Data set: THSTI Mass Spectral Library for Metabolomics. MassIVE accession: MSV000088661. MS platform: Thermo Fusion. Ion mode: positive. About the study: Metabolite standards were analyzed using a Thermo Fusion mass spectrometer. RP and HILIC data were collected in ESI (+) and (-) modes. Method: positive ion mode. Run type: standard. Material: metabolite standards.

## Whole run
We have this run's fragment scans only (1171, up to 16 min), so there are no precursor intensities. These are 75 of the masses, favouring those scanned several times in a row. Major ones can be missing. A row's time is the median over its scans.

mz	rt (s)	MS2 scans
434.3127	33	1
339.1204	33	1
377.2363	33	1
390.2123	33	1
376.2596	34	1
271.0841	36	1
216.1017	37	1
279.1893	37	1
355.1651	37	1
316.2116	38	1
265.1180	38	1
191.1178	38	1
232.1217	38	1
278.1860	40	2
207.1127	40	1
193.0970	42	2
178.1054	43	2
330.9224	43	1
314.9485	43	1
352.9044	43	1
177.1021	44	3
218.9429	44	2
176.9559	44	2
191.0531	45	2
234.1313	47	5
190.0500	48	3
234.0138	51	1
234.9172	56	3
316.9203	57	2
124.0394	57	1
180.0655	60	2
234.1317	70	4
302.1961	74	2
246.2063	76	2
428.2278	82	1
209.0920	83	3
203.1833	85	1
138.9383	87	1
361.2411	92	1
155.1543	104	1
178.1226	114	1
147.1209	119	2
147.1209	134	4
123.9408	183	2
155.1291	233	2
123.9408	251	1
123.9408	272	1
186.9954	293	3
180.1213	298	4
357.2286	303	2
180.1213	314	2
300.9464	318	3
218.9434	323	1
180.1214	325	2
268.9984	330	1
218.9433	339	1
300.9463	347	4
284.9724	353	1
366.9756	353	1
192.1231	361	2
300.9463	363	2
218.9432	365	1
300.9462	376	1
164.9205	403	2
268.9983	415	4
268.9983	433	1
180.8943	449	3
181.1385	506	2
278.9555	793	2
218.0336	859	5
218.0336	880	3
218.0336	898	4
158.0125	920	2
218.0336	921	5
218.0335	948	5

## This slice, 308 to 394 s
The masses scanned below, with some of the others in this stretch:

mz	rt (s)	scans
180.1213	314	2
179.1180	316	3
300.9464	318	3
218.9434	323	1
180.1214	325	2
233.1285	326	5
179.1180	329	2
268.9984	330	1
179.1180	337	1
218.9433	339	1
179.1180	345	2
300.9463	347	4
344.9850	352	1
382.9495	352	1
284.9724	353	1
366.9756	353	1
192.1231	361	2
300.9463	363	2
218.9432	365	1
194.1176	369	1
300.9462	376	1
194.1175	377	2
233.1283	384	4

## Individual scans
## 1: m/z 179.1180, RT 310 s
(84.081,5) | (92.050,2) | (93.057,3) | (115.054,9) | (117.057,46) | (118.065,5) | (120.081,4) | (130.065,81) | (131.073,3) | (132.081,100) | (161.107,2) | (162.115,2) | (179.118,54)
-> Ion formula C10H15N2O+; adduct and structure open. Likely class: Pyridines and derivatives.
Annotated peaks: 179.118 C10H15N2O+ (precursor) | 132.081 C9H10N+ | 130.065 C9H8N+ | 118.065 C8H8N+ | 117.057 C8H7N+• | 115.054 C9H7+ | 84.081 C5H10N+

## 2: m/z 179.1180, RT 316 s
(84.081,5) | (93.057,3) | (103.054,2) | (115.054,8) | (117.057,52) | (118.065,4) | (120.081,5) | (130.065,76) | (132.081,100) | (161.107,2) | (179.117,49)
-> Ion formula C10H15N2O+; adduct and structure open. Likely class: Pyridines and derivatives.
Annotated peaks: 179.117 C10H15N2O+ (precursor) | 132.081 C9H10N+ | 130.065 C9H8N+ | 120.081 C8H10N+ | 118.065 C8H8N+ | 117.057 C8H7N+• | 115.054 C9H7+ | 84.081 C5H10N+

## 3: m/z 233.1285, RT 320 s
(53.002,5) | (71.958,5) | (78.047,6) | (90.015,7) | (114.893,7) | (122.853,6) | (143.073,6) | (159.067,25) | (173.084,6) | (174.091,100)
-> [M+H]+ of C13H16N2O2; best candidate, uncertain: Melatonin, COc1ccc2[nH]cc(CCNC(C)=O)c2c1. Likely class: Indoles and derivatives.
Annotated peaks: 174.091 C11H12NO+ | 159.067 C10H9NO+• | 53.002 C3HO+
Chance of each structure for C13H16N2O2 [M+H]+: Melatonin, COc1ccc2[nH]cc(CCNC(C)=O)c2c1, p=0.70 | not listed, p=0.30

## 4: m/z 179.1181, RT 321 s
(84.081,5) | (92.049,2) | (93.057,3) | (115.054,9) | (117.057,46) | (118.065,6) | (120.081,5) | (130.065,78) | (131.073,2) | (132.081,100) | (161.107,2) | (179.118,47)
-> Ion formula C10H15N2O+; adduct and structure open. Likely class: Pyridines and derivatives.
Annotated peaks: 179.118 C10H15N2O+ (precursor) | 132.081 C9H10N+ | 130.065 C9H8N+ | 120.081 C8H10N+ | 118.065 C8H8N+ | 117.057 C8H7N+• | 115.054 C9H7+ | 84.081 C5H10N+

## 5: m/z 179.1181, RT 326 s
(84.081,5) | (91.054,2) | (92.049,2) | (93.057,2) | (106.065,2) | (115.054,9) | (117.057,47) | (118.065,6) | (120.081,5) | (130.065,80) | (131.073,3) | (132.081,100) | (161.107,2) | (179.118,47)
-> Ion formula C10H15N2O+; adduct and structure open.
Annotated peaks: 179.118 C10H15N2O+ (precursor) | 132.081 C9H10N+ | 130.065 C9H8N+ | 120.081 C8H10N+ | 118.065 C8H8N+ | 117.057 C8H7N+• | 115.054 C9H7+ | 84.081 C5H10N+

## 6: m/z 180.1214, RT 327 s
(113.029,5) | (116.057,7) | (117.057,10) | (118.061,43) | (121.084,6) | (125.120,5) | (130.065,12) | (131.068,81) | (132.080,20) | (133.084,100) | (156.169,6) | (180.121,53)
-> Ion formula C10H15N2O+; adduct and structure open. What was isolated is the M+1 isotope of that ion.

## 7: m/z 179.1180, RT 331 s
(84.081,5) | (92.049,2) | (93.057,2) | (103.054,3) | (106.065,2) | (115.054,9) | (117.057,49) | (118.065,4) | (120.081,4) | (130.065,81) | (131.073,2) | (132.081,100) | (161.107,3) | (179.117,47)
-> Ion formula C10H15N2O+; adduct and structure open. Likely class: Pyridines and derivatives.
Annotated peaks: 179.117 C10H15N2O+ (precursor) | 132.081 C9H10N+ | 130.065 C9H8N+ | 120.081 C8H10N+ | 118.065 C8H8N+ | 117.057 C8H7N+• | 115.054 C9H7+ | 84.081 C5H10N+

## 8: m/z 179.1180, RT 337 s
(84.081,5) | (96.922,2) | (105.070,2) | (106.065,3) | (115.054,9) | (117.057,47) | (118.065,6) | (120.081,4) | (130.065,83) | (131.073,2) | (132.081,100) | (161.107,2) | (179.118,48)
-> Ion formula C10H15N2O+; adduct and structure open. Likely class: Pyridines and derivatives.
Annotated peaks: 179.118 C10H15N2O+ (precursor) | 132.081 C9H10N+ | 130.065 C9H8N+ | 120.081 C8H10N+ | 118.065 C8H8N+ | 117.057 C8H7N+• | 115.054 C9H7+ | 84.081 C5H10N+

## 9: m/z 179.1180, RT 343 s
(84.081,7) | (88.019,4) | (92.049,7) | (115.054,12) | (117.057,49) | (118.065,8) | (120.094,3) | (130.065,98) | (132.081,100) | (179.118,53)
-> Ion formula C10H15N2O+; adduct and structure open. Likely class: Pyridines and derivatives.
Annotated peaks: 179.118 C10H15N2O+ (precursor) | 132.081 C9H10N+ | 130.065 C9H8N+ | 118.065 C8H8N+ | 117.057 C8H7N+• | 115.054 C9H7+ | 92.049 C6H6N+ | 84.081 C5H10N+

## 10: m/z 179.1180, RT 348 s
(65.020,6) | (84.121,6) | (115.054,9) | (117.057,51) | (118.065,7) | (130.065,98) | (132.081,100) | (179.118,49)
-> Ion formula C10H15N2O+; adduct and structure open. Likely class: Pyridines and derivatives.
Annotated peaks: 179.118 C10H15N2O+ (precursor) | 132.081 C9H10N+ | 130.065 C9H8N+ | 118.065 C8H8N+ | 117.057 C8H7N+• | 115.054 C9H7+

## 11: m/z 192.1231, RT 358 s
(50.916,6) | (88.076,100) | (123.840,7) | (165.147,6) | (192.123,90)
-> C8H18NO4+; most likely C8H17NO4 as [M+H]+. No structure assigned.
Annotated peaks: 192.123 C8H18NO4+ (precursor) | 88.076 C4H10NO+

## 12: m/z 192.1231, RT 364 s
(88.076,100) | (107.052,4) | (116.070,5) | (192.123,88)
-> C8H18NO4+; most likely C8H17NO4 as [M+H]+. No structure assigned.
Annotated peaks: 192.123 C8H18NO4+ (precursor) | 116.070 C5H10NO2+ | 88.076 C4H10NO+
Chance of each structure for C8H17NO4 [M+H]+: Mycaminose, CC(O)C(O)C(C(O)C=O)N(C)C, p=0.14 | not listed, p=0.86

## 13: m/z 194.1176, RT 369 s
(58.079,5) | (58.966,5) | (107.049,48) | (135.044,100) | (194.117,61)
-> Ion formula C11H16NO2+; adduct and structure open.
Annotated peaks: 194.117 C11H16NO2+ (precursor) | 135.044 C8H7O2+ | 107.049 C7H7O+

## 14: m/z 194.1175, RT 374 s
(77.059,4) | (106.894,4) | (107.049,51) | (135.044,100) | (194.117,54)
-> Ion formula C11H16NO2+; adduct and structure open.
Annotated peaks: 194.117 C11H16NO2+ (precursor) | 135.044 C8H7O2+ | 107.049 C7H7O+

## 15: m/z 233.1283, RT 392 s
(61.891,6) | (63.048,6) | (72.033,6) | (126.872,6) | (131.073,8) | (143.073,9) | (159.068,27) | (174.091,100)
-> Likely Melatonin, COc1ccc2[nH]cc(CCNC(C)=O)c2c1 (C13H16N2O2, [M+H]+). Likely class: Indoles and derivatives.
Annotated peaks: 174.091 C11H12NO+ | 159.068 C10H9NO+•
Chance of each structure for C13H16N2O2 [M+H]+: Melatonin, COc1ccc2[nH]cc(CCNC(C)=O)c2c1, p=0.71 | not listed, p=0.29

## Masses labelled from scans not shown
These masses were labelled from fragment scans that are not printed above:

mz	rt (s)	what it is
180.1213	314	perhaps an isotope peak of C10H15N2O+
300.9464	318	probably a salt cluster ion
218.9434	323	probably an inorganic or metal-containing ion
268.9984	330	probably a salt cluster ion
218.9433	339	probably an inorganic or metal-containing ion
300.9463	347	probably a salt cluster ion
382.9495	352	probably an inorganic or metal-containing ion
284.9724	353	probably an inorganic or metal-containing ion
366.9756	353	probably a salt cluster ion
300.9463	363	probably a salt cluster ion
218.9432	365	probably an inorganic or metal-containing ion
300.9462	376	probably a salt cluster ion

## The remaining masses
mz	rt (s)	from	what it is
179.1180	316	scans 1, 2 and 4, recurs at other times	C10H15N2O+ (perhaps background, or a peak's tail)
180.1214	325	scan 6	perhaps an isotope peak of C10H15N2O+
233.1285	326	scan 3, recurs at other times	tentatively Melatonin, C13H16N2O2 [M+H]+ (perhaps background, or a peak's tail)
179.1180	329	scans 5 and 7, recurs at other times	C10H15N2O+ (perhaps background, or a peak's tail)
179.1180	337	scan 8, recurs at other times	C10H15N2O+ (perhaps background, or a peak's tail)
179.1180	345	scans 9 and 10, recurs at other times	C10H15N2O+ (perhaps background, or a peak's tail)
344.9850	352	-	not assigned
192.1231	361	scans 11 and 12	probably C8H17NO4 [M+H]+
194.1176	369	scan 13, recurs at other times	C11H16NO2+ (perhaps background, or a peak's tail)
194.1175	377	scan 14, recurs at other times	C11H16NO2+ (perhaps background, or a peak's tail)
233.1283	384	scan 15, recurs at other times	likely Melatonin, C13H16N2O2 [M+H]+ (perhaps background, or a peak's tail)